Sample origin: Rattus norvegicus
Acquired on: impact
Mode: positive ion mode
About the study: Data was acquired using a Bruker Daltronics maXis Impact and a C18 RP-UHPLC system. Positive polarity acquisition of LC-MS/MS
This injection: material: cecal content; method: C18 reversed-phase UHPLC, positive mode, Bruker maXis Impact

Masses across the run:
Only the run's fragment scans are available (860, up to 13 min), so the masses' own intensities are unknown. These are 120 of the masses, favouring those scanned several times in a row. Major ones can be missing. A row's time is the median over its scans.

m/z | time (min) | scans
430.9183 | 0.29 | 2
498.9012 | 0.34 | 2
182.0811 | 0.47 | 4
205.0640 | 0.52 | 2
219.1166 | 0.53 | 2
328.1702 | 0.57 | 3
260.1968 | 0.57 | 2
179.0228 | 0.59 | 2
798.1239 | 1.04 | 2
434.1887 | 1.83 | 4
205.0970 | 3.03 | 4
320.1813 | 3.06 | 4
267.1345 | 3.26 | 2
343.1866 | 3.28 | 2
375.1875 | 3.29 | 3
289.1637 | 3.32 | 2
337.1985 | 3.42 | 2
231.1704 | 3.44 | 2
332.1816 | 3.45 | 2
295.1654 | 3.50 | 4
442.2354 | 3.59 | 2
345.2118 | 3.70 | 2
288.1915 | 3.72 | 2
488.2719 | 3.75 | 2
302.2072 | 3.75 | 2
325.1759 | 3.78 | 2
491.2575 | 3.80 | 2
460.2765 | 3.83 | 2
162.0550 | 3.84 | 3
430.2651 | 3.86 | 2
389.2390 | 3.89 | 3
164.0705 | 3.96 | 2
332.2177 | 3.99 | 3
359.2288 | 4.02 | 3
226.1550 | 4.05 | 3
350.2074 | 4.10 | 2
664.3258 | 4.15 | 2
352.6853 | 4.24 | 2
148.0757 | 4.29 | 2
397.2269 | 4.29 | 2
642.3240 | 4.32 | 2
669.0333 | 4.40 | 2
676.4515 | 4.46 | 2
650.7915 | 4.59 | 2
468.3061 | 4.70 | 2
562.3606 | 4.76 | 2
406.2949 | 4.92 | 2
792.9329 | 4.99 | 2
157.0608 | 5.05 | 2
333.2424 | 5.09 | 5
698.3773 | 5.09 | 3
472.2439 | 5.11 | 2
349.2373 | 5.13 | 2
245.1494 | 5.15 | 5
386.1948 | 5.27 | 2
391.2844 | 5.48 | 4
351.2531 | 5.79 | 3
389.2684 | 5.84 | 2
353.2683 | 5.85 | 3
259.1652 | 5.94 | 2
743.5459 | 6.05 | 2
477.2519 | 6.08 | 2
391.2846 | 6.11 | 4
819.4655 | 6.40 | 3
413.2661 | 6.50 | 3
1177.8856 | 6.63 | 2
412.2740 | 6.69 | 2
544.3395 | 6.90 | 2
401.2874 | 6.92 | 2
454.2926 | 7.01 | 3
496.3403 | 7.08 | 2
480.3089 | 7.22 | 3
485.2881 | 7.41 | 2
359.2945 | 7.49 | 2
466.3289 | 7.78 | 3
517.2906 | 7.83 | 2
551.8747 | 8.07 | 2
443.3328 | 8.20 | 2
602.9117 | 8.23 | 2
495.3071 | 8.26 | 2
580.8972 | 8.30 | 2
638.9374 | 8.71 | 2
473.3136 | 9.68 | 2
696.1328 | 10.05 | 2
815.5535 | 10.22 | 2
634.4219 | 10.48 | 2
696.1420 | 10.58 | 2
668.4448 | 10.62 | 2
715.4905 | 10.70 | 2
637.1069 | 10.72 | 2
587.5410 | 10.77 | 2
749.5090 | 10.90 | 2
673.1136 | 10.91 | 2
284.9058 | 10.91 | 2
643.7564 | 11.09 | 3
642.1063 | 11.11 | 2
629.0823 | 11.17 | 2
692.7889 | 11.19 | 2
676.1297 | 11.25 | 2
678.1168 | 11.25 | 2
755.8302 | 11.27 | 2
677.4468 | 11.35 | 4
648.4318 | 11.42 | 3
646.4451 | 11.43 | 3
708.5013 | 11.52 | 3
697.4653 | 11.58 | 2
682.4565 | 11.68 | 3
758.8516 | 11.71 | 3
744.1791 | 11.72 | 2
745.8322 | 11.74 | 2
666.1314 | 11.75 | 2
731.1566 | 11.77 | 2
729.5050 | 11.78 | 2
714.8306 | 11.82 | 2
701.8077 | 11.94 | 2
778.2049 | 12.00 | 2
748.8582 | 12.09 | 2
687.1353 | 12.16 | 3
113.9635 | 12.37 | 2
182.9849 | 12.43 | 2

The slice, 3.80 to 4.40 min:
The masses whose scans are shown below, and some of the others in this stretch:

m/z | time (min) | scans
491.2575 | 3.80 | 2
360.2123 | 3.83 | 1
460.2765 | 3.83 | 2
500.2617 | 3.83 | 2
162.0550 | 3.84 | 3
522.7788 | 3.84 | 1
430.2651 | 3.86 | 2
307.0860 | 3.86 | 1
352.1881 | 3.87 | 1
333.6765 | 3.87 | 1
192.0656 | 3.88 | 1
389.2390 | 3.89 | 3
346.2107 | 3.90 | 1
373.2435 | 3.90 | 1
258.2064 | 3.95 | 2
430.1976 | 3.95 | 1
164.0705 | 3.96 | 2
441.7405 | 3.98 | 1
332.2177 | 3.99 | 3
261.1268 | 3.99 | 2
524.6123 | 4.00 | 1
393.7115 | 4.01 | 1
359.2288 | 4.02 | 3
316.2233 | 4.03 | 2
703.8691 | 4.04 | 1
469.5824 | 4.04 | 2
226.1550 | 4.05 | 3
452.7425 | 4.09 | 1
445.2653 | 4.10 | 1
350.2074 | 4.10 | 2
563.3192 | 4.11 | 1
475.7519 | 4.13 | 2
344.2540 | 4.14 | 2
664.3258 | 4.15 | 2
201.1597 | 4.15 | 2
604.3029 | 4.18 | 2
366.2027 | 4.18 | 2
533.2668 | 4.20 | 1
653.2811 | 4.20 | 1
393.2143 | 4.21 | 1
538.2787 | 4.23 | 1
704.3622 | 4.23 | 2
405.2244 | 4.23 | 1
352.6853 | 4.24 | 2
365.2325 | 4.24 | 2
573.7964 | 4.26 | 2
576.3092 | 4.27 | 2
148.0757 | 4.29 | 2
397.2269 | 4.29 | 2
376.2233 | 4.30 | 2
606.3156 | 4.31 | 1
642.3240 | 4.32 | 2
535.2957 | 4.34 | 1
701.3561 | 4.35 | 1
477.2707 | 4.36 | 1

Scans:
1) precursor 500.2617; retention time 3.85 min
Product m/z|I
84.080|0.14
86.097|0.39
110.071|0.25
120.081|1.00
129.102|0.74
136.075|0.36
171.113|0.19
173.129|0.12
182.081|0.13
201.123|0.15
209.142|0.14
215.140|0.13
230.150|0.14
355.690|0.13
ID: By mass alone: 171.113 C8H15N2O2+, 129.102 C6H13N2O+, 120.081 C8H10N+, 110.071 C5H8N3+, 86.097 C5H12N+. Possible markers: 120.081 (phenylalanine immonium), 110.071 (histidine immonium), 86.097 (leucine or isoleucine immonium).

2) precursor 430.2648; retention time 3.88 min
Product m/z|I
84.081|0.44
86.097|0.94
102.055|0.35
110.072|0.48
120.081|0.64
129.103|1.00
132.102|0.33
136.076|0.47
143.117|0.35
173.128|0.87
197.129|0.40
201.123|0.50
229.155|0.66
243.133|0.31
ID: By mass alone: 173.128 C8H17N2O2+, 136.076 C8H10NO+, 132.102 C6H14NO2+, 129.103 C6H13N2O+, 120.081 C8H10N+, 102.055 C4H8NO2+, 86.097 C5H12N+. Possible markers: 136.076 (tyrosine immonium), 120.081 (phenylalanine immonium), 86.097 (leucine or isoleucine immonium).

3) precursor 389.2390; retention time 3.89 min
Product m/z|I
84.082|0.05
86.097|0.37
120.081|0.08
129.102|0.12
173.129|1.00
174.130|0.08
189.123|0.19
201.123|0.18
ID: C17H33N4O6+; most likely C17H32N4O6 as [M+H]+. No structure assigned. Confidence 0.94.
Ranked candidates for C17H32N4O6 [M+H]+: CC(C)CC(NC(=O)C(N)CO)C(=O)NC(CC(C)C)C(=O)NCC(=O)O (in silico): 12% | CCC(C)C(NC(=O)C(N)CO)C(=O)NC(CC(C)C)C(=O)NCC(=O)O (in silico): 3% | not listed: 85%
Assigned peaks: 84.082 C5H10N+ | 86.097 C5H12N+ | 120.081 C8H10N+ | 129.102 C6H13N2O+ | 173.129 C8H17N2O2+ | 189.123 C8H17N2O3+ | 201.123 C9H17N2O3+

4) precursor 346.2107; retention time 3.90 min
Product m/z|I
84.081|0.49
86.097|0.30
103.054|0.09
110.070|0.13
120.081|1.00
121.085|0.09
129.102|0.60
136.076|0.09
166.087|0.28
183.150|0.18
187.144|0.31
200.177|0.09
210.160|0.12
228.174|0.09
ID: By mass alone: 136.076 C8H10NO+, 129.102 C6H13N2O+, 120.081 C8H10N+, 103.054 C8H7+, 84.081 C5H10N+. Possible markers: 120.081 (phenylalanine immonium), 84.081 (lysine or pipecolate immonium).

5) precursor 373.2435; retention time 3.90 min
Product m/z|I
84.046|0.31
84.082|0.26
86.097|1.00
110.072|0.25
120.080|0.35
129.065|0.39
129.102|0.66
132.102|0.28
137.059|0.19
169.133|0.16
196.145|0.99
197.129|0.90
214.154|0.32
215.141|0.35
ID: C17H33N4O5+; most likely C17H32N4O5 as [M+H]+. No structure assigned. Confidence 0.97.
Assigned peaks: 84.082 C5H10N+ | 86.097 C5H12N+ | 110.072 C5H8N3+ | 120.080 C8H10N+ | 129.065 C5H9N2O2+ | 129.102 C6H13N2O+ | 132.102 C6H14NO2+ | 137.059 C6H7N3O+• | 169.133 C9H17N2O+ | 196.145 C10H18N3O+ | 197.129 C10H17N2O2+ | 214.154 C10H20N3O2+

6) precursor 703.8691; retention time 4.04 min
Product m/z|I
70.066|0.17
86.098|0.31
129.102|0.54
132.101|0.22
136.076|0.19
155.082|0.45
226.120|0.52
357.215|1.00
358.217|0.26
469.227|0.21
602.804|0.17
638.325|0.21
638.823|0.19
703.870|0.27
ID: By mass alone: 155.082 C7H11N2O2+, 136.076 C8H10NO+, 132.101 C6H14NO2+, 129.102 C6H13N2O+. Possible markers: 136.076 (tyrosine immonium).

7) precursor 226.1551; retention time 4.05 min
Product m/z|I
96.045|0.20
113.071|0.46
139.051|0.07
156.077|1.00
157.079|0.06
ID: C11H20N3O2+; most likely C11H19N3O2 as [M+H]+. No structure assigned. Confidence 0.98. Likely class: Diazines.
Ranked candidates for C11H19N3O2 [M+H]+: CCCC(C)C1(CC)C(=N)NC(O)=NC1=O: 38% | not listed: 62%
Assigned peaks: 96.045 C5H6NO+ | 113.071 C5H9N2O+ | 139.051 C6H7N2O2+ (C5H13N lost) | 156.077 C6H10N3O2+ (C5H10 lost)

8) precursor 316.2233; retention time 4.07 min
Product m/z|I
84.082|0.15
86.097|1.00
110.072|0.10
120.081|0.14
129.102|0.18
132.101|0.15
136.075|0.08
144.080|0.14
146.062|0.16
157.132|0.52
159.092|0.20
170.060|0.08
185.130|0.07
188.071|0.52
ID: C15H30N3O4+; most likely C15H29N3O4 as [M+H]+. No structure assigned. Confidence 0.96.
Ranked candidates for C15H29N3O4 [M+H]+: Leu-Ala-Leu, CC(C)CC(N)C(=O)NC(C)C(=O)NC(CC(C)C)C(=O)O: 13% | Leu-Ala-Ile, CCC(C)C(NC(=O)C(C)NC(=O)C(N)CC(C)C)C(=O)O: 4% | Ile-Ala-Leu, CCC(C)C(N)C(=O)NC(C)C(=O)NC(CC(C)C)C(=O)O: 4% | Ile-Ala-Ile, CCC(C)C(N)C(=O)NC(C)C(=O)NC(C(=O)O)C(C)CC: 3% | not listed: 76%
Assigned peaks: 86.097 C5H12N+ | 110.072 C5H8N3+ | 120.081 C8H10N+ | 129.102 C6H13N2O+ | 132.101 C6H14NO2+ | 136.075 C8H10NO+ | 144.080 C10H10N+ | 159.092 C10H11N2+ | 170.060 C11H8NO+

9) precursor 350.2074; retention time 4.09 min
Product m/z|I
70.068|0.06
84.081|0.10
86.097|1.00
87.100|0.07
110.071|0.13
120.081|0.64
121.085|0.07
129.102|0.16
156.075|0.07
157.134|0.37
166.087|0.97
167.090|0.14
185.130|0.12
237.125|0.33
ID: [M+H]+ of C18H27N3O4; a weak lead is Ile-Ala-Phe, CCC(C)C(N)C(=O)NC(C)C(=O)NC(Cc1ccccc1)C(=O)O or something close to it. Confidence 0.69.
Assigned peaks: 84.081 C5H10N+ | 86.097 C5H12N+ | 110.071 C5H8N3+ | 120.081 C8H10N+ | 129.102 C6H13N2O+ | 157.134 C8H17N2O+ | 166.087 C9H12NO2+

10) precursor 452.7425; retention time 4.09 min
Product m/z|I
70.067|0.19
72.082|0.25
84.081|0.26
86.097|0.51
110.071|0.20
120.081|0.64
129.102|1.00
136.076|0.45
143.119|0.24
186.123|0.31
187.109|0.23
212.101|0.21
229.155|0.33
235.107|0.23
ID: By mass alone: 136.076 C8H10NO+, 129.102 C6H13N2O+, 120.081 C8H10N+, 110.071 C5H8N3+, 84.081 C5H10N+. Possible markers: 136.076 (tyrosine immonium), 120.081 (phenylalanine immonium), 110.071 (histidine immonium).

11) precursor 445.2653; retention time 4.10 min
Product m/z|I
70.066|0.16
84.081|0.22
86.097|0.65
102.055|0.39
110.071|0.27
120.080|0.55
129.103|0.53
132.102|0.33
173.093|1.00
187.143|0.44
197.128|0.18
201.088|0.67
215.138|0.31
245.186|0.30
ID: C20H37N4O7+; most likely C20H36N4O7 as [M+H]+. No structure assigned. Confidence 0.89.
Assigned peaks: 70.066 C4H8N+ | 84.081 C5H10N+ | 86.097 C5H12N+ | 102.055 C4H8NO2+ | 110.071 C5H8N3+ | 120.080 C8H10N+ | 129.103 C6H13N2O+ | 132.102 C6H14NO2+ | 187.143 C9H19N2O2+ | 197.128 C10H17N2O2+ | 201.088 C8H13N2O4+ | 215.138 C10H19N2O3+ | 245.186 C12H25N2O3+

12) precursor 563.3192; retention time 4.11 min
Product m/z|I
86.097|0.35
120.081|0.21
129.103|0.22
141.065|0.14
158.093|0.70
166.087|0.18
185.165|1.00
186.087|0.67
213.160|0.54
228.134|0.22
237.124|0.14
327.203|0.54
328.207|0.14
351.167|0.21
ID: C27H43N6O7+; most likely C27H42N6O7 as [M+H]+. No structure assigned. Confidence 0.99.
Assigned peaks: 86.097 C5H12N+ | 120.081 C8H10N+ | 129.103 C6H13N2O+ | 141.065 C6H9N2O2+ | 158.093 C6H12N3O2+ | 166.087 C9H12NO2+ | 185.165 C10H21N2O+ | 186.087 C7H12N3O3+ | 213.160 C11H21N2O2+ | 228.134 C10H18N3O3+ | 237.124 C12H17N2O3+ | 327.203 C15H27N4O4+ | 351.167 C16H23N4O5+

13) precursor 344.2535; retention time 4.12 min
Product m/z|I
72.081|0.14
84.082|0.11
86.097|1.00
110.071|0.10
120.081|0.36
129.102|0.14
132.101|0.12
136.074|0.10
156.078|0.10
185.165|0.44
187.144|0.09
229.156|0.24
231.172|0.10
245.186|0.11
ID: C17H34N3O4+; most likely C17H33N3O4 as [M+H]+. No structure assigned. Confidence 0.95.
Assigned peaks: 72.081 C4H10N+ | 86.097 C5H12N+ | 110.071 C5H8N3+ | 120.081 C8H10N+ | 129.102 C6H13N2O+ | 132.101 C6H14NO2+ | 185.165 C10H21N2O+ | 187.144 C9H19N2O2+ | 229.156 C11H21N2O3+ | 245.186 C12H25N2O3+ (C5H9NO lost)

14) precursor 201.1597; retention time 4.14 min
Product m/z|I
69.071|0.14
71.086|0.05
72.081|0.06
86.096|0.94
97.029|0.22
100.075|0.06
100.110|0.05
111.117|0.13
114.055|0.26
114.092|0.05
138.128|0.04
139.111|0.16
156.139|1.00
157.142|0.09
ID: Ion formula C10H21N2O2+; adduct and structure open. Confidence 0.96.
Assigned peaks: 71.086 C5H11+ | 72.081 C4H10N+ | 86.096 C5H12N+ | 97.029 C5H5O2+ | 100.075 C5H10NO+ | 111.117 C8H15+ (C2H6N2O2 lost) | 114.055 C5H8NO2+ (C5H13N lost) | 114.092 C6H12NO+ (C4H9NO lost) | 138.128 C9H16N+ (CH5NO2 lost) | 139.111 C9H15O+ (CH6N2O lost) | 156.139 C9H18NO+ (CH3NO lost)

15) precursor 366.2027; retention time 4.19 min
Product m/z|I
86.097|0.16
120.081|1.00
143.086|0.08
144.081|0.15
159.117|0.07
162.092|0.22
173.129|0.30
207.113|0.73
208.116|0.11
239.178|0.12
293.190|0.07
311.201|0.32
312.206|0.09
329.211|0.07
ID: C18H28N3O5+; most likely C18H27N3O5 as [M+H]+. No structure assigned. Confidence 0.93.
Ranked candidates for C18H27N3O5 [M+H]+: Ser-Phe-Leu, CC(C)CC(NC(=O)C(Cc1ccccc1)NC(=O)C(N)CO)C(=O)O: 7% | Ser-Phe-Ile, CCC(C)C(NC(=O)C(Cc1ccccc1)NC(=O)C(N)CO)C(=O)O: 3% | not listed: 90%
Assigned peaks: 86.097 C5H12N+ | 120.081 C8H10N+ | 143.086 C11H11+ | 144.081 C10H10N+ | 159.117 C12H15+ | 162.092 C10H12NO+ | 173.129 C8H17N2O2+ | 207.113 C11H15N2O2+

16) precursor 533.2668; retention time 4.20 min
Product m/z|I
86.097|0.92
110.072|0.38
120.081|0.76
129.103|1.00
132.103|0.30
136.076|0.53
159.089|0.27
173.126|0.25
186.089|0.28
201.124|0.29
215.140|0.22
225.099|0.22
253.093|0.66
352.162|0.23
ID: By mass alone: 129.103 C6H13N2O+, 120.081 C8H10N+, 86.097 C5H12N+. Possible markers: 120.081 (phenylalanine immonium), 86.097 (leucine or isoleucine immonium).

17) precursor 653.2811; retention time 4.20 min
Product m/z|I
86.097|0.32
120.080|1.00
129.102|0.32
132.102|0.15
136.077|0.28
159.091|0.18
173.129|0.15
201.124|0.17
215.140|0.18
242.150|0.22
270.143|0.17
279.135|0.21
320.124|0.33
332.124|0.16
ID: By mass alone: 173.129 C8H17N2O2+, 132.102 C6H14NO2+, 129.102 C6H13N2O+, 120.080 C8H10N+, 86.097 C5H12N+. Possible markers: 120.080 (phenylalanine immonium), 86.097 (leucine or isoleucine immonium).

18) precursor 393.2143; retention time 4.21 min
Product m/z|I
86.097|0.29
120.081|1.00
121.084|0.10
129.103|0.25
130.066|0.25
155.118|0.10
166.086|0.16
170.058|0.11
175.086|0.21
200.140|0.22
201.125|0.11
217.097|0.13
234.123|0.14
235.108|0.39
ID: [M+H]+ of C19H28N4O5; a weak lead is Leu-Asn-Phe, CC(C)CC(N)C(=O)NC(CC(N)=O)C(=O)NC(Cc1ccccc1)C(=O)O or something close to it. Confidence 0.52.
Assigned peaks: 86.097 C5H12N+ | 120.081 C8H10N+ | 129.103 C6H13N2O+ | 130.066 C9H8N+ | 155.118 C8H15N2O+ | 166.086 C9H12NO2+ | 175.086 C10H11N2O+ | 201.125 C12H15N3+• | 217.097 C12H13N2O2+ | 234.123 C12H16N3O2+ | 235.108 C12H15N2O3+

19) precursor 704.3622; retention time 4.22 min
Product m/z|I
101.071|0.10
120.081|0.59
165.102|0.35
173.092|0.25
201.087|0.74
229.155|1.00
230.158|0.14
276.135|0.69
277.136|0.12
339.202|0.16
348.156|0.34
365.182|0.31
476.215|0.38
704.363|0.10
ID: C33H50N7O10+; most likely C33H49N7O10 as [M+H]+. No structure assigned. Confidence 0.97.
Assigned peaks: 101.071 C4H9N2O+ | 120.081 C8H10N+ | 165.102 C9H13N2O+ | 173.092 C7H13N2O3+ | 201.087 C8H13N2O4+ | 229.155 C11H21N2O3+ | 276.135 C14H18N3O3+ | 704.363 C33H50N7O10+ precursor

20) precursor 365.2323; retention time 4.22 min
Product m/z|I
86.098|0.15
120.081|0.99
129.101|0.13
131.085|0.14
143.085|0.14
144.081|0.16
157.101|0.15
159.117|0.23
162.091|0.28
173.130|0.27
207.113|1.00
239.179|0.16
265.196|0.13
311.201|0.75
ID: Losses from the precursor: 3 H2O to 311.201. By mass alone: 159.117 C12H15+, 144.081 C10H10N+, 143.085 C11H11+, 131.085 C10H11+, 120.081 C8H10N+. Possible markers: 120.081 (phenylalanine immonium).

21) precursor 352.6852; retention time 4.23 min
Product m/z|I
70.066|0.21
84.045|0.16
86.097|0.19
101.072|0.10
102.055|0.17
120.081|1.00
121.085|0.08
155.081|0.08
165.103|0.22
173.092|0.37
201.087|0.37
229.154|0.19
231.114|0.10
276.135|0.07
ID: By mass alone: 120.081 C8H10N+, 102.055 C4H8NO2+. Possible markers: 120.081 (phenylalanine immonium).

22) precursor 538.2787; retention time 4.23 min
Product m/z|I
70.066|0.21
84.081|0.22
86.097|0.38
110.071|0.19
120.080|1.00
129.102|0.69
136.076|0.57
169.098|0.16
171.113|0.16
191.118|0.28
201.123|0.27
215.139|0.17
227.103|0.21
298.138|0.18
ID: By mass alone: 171.113 C8H15N2O2+, 169.098 C8H13N2O2+, 136.076 C8H10NO+, 129.102 C6H13N2O+, 120.080 C8H10N+, 110.071 C5H8N3+, 86.097 C5H12N+, 84.081 C5H10N+. Possible markers: 136.076 (tyrosine immonium), 120.080 (phenylalanine immonium), 110.071 (histidine immonium).

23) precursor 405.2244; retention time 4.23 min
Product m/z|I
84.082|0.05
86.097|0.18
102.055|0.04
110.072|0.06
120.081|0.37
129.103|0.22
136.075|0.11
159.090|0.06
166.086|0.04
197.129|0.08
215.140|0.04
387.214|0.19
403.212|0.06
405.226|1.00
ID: Losses from the precursor: H2O to 387.214. By mass alone: 120.081 C8H10N+, 110.072 C5H8N3+, 102.055 C4H8NO2+, 86.097 C5H12N+. Possible markers: 120.081 (phenylalanine immonium), 110.072 (histidine immonium), 86.097 (leucine or isoleucine immonium).

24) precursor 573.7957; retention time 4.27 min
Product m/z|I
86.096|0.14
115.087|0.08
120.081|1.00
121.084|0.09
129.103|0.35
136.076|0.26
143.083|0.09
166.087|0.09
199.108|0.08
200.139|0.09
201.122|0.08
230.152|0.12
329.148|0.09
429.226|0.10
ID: By mass alone: 136.076 C8H10NO+, 129.103 C6H13N2O+, 120.081 C8H10N+, 115.087 C5H11N2O+, 86.096 C5H12N+. Possible markers: 136.076 (tyrosine immonium), 120.081 (phenylalanine immonium).

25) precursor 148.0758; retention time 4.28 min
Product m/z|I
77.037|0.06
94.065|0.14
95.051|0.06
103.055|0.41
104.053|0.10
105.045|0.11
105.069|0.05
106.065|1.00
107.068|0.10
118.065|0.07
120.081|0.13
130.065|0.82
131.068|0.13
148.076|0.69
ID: [M+H]+ of C9H9NO, probably O=C1CCc2ccccc2N1. Confidence 0.82. Likely class: Quinolines and derivatives.
Ranked candidates for C9H9NO [M+H]+: O=C1CCc2ccccc2N1: 82% | not listed: 18%
Assigned peaks: 94.065 C6H8N+ (C3H2O lost) | 103.055 C8H7+ (CH3NO lost) | 105.069 C8H9+ (HNCO lost) | 106.065 C7H8N+ (C2H2O lost) | 118.065 C8H8N+ (CH2O lost) | 120.081 C8H10N+ (CO lost) | 130.065 C9H8N+ (H2O lost) | 148.076 C9H10NO+ precursor

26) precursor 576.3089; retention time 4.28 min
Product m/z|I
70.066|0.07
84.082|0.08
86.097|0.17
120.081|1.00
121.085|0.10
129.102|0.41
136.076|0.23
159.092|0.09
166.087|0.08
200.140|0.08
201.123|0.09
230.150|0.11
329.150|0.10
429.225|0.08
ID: By mass alone: 166.087 C9H12NO2+, 159.092 C10H11N2+, 136.076 C8H10NO+, 129.102 C6H13N2O+, 120.081 C8H10N+, 86.097 C5H12N+. Possible markers: 136.076 (tyrosine immonium), 120.081 (phenylalanine immonium), 86.097 (leucine or isoleucine immonium).

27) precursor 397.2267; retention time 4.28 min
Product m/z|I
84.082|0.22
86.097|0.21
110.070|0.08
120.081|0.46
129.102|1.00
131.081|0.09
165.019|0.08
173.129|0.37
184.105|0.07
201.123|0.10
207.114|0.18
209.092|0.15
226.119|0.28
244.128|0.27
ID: By mass alone: 173.129 C8H17N2O2+, 129.102 C6H13N2O+, 120.081 C8H10N+, 86.097 C5H12N+. Possible markers: 120.081 (phenylalanine immonium), 86.097 (leucine or isoleucine immonium). Tentative formulas, best first: C19H33N4O3S+ 0.14.

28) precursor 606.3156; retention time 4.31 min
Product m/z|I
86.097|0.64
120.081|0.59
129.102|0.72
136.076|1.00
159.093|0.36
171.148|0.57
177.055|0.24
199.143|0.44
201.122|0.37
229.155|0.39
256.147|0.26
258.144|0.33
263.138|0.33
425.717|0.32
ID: By mass alone: 129.102 C6H13N2O+, 120.081 C8H10N+, 86.097 C5H12N+. Possible markers: 120.081 (phenylalanine immonium), 86.097 (leucine or isoleucine immonium).

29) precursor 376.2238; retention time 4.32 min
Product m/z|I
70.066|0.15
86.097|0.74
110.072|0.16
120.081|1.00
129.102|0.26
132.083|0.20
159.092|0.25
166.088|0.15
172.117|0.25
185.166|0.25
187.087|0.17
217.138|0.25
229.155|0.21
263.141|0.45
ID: C20H30N3O4+; most likely C20H29N3O4 as [M+H]+. No structure assigned. Confidence 0.89.
Assigned peaks: 86.097 C5H12N+ | 110.072 C5H8N3+ | 120.081 C8H10N+ | 129.102 C6H13N2O+ | 159.092 C10H11N2+ | 185.166 C10H21N2O+ | 187.087 C11H11N2O+ | 229.155 C11H21N2O3+ | 263.141 C17H17N3+•

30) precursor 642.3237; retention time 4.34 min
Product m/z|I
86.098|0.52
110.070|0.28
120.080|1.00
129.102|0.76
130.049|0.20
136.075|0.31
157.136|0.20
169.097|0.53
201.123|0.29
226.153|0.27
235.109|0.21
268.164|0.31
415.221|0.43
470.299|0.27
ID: By mass alone: 169.097 C8H13N2O2+, 130.049 C5H8NO3+, 120.080 C8H10N+. Possible markers: 120.080 (phenylalanine immonium).

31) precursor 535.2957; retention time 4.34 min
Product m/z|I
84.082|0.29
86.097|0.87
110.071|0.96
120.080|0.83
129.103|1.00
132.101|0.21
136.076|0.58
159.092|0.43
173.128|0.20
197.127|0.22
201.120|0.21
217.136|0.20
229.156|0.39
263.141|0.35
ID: By mass alone: 173.128 C8H17N2O2+, 159.092 C10H11N2+, 129.103 C6H13N2O+, 110.071 C5H8N3+. Possible markers: 159.092 (tryptophan immonium), 110.071 (histidine immonium).

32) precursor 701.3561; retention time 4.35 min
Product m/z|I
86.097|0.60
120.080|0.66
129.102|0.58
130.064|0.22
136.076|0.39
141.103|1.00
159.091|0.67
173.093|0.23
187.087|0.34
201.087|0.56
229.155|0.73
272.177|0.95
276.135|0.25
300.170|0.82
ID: Tentative formulas, best first: C42H48F3N2O4+ 0.84. If right, neutral C42H47F3N2O4, [M+H]+. Assuming C42H48F3N2O4+: fragments: 229.155 C11H21N2O3+, 201.087 C8H13N2O4+, 173.093 C7H13N2O3+, 159.091 C10H11N2+, 141.103 C7H13N2O+, 130.064 C9H8N+, 129.102 C6H13N2O+, 120.080 C8H10N+, 86.097 C5H12N+.

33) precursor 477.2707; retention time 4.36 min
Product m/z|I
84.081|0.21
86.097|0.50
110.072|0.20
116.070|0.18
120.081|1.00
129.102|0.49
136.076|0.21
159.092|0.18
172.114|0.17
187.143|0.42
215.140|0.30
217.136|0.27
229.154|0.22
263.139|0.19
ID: C24H37N4O6+; most likely C24H36N4O6 as [M+H]+. No structure assigned. Confidence 0.90.
Ranked candidates for C24H36N4O6 [M+H]+: CC(C)CC(NC(=O)C(N)C(C)O)C(=O)NC(Cc1ccccc1)C(=O)N1CCCC1C(=O)O (in silico): 10% | CCC(C)C(NC(=O)C(N)C(C)O)C(=O)NC(Cc1ccccc1)C(=O)N1CCCC1C(=O)O (in silico): 8% | not listed: 82%
Assigned peaks: 84.081 C5H10N+ | 86.097 C5H12N+ | 110.072 C5H8N3+ | 116.070 C5H10NO2+ | 120.081 C8H10N+ | 129.102 C6H13N2O+ | 136.076 C8H10NO+ | 159.092 C10H11N2+ | 187.143 C9H19N2O2+ | 215.140 C10H19N2O3+ | 229.154 C11H21N2O3+ | 263.139 C14H19N2O3+

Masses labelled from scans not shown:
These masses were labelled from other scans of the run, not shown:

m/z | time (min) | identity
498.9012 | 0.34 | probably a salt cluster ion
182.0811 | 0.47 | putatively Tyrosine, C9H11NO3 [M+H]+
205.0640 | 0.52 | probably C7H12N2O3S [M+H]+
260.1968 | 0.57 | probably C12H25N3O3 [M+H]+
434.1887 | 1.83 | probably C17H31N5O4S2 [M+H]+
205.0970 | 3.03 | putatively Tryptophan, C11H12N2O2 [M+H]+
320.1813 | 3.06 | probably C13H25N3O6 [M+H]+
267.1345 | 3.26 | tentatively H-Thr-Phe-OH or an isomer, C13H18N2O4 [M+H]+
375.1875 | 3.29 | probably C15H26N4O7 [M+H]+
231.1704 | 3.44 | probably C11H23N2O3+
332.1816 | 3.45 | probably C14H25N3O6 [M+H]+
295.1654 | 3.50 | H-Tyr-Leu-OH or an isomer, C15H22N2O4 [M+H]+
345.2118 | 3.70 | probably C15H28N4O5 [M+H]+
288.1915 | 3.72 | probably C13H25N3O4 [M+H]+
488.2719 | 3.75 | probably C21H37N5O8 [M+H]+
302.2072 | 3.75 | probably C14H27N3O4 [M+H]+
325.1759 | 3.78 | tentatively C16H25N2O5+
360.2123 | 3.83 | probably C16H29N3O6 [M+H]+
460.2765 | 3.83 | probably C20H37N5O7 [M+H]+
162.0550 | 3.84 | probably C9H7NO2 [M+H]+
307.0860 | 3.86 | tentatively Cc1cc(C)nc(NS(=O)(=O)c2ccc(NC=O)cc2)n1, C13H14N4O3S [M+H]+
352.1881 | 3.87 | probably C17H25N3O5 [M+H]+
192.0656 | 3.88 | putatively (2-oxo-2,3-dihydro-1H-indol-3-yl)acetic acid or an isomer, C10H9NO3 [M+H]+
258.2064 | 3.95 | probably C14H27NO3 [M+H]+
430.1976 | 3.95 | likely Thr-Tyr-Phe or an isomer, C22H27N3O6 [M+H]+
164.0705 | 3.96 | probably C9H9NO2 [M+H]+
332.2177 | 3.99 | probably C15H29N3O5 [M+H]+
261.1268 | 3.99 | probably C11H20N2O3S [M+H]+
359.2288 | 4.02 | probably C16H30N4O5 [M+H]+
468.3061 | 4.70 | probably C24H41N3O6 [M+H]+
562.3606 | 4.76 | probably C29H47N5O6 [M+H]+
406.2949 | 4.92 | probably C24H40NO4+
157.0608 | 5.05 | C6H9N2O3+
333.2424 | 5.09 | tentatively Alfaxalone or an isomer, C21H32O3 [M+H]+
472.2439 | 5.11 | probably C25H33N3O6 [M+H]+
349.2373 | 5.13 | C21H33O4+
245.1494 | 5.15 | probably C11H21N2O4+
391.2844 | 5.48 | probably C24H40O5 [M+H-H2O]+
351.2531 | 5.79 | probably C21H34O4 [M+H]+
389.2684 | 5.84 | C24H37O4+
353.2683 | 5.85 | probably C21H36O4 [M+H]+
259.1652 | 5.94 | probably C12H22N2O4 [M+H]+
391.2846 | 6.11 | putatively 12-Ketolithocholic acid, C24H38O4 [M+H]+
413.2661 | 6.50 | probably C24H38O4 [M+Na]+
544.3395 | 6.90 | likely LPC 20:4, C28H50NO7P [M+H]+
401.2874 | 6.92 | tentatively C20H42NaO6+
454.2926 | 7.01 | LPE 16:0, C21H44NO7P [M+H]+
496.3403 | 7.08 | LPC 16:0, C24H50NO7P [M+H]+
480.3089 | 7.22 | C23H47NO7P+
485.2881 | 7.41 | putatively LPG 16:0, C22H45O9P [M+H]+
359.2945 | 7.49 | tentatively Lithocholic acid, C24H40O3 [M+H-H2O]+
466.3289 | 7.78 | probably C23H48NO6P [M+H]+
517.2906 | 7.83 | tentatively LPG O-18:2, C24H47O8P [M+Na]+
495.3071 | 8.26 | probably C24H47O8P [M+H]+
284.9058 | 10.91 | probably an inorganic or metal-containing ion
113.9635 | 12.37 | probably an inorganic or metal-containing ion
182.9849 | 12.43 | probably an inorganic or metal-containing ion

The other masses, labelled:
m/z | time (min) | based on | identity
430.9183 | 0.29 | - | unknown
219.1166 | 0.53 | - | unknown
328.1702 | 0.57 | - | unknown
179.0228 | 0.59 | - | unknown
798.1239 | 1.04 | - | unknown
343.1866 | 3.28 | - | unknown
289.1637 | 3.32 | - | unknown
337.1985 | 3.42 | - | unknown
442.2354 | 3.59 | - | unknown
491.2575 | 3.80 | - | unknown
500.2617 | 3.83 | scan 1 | unknown
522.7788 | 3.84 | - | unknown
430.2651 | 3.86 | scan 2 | unknown
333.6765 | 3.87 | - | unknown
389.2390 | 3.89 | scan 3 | probably C17H32N4O6 [M+H]+
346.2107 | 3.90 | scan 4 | unknown
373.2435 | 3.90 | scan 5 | probably C17H32N4O5 [M+H]+
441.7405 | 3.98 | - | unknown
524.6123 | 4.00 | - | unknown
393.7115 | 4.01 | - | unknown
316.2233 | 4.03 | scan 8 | probably C15H29N3O4 [M+H]+
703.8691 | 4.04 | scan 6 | unknown
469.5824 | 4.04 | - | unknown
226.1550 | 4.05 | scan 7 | probably C11H19N3O2 [M+H]+
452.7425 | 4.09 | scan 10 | unknown
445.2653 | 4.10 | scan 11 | probably C20H36N4O7 [M+H]+
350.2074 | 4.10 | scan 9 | tentatively Ile-Ala-Phe or an isomer, C18H27N3O4 [M+H]+
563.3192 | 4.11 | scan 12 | probably C27H42N6O7 [M+H]+
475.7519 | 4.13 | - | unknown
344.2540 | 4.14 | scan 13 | probably C17H33N3O4 [M+H]+
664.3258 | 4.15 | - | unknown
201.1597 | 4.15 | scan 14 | C10H21N2O2+
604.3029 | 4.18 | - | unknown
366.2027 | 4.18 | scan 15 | probably C18H27N3O5 [M+H]+
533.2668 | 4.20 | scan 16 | unknown
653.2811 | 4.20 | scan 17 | unknown
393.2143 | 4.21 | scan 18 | tentatively Leu-Asn-Phe or an isomer, C19H28N4O5 [M+H]+
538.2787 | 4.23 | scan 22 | unknown
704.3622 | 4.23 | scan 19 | probably C33H49N7O10 [M+H]+
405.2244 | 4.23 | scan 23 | unknown
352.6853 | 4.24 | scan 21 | unknown
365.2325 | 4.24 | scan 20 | unknown
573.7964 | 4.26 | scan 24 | unknown
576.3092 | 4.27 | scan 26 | unknown
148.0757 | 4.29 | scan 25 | likely O=C1CCc2ccccc2N1, C9H9NO [M+H]+
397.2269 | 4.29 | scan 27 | unknown
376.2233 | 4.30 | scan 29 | probably C20H29N3O4 [M+H]+
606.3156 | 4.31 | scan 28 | unknown
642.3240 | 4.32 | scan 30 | unknown
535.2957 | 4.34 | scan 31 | unknown
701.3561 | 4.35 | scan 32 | unknown
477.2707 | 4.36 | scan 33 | probably C24H36N4O6 [M+H]+
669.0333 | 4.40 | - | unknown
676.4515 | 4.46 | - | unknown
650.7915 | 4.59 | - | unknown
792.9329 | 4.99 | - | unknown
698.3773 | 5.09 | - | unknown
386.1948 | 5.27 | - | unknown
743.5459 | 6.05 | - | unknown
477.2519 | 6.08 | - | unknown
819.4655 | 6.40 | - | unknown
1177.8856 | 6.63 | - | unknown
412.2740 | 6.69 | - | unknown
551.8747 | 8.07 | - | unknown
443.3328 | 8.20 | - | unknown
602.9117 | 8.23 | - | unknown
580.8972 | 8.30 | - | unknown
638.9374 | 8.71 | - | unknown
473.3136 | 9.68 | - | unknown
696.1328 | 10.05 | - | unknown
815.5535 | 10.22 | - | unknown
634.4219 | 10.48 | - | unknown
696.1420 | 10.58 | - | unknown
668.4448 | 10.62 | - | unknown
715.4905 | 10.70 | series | likely an ethoxylated polymer, in a series with steps of C2H4O
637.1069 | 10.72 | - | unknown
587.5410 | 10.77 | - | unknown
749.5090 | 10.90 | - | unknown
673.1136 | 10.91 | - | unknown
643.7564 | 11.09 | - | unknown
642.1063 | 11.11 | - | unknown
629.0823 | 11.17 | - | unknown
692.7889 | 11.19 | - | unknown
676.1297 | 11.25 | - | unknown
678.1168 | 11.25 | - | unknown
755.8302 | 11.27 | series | likely an ethoxylated polymer, in a series with steps of C2H4O
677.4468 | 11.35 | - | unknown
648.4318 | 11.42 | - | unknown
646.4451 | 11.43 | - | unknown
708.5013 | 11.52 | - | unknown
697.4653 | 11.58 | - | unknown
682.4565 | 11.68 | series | likely an ethoxylated polymer, in a series with steps of C2H4O
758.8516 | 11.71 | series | likely an ethoxylated polymer, in a series with steps of C2H4O
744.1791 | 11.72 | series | likely an ethoxylated polymer, in a series with steps of C2H4O
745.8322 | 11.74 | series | likely an ethoxylated polymer, in a series with steps of C2H4O
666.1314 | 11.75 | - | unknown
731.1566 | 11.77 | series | likely an ethoxylated polymer, in a series with steps of C2H4O
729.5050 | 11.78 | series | likely an ethoxylated polymer, in a series with steps of C2H4O
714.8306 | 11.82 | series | likely an ethoxylated polymer, in a series with steps of C2H4O
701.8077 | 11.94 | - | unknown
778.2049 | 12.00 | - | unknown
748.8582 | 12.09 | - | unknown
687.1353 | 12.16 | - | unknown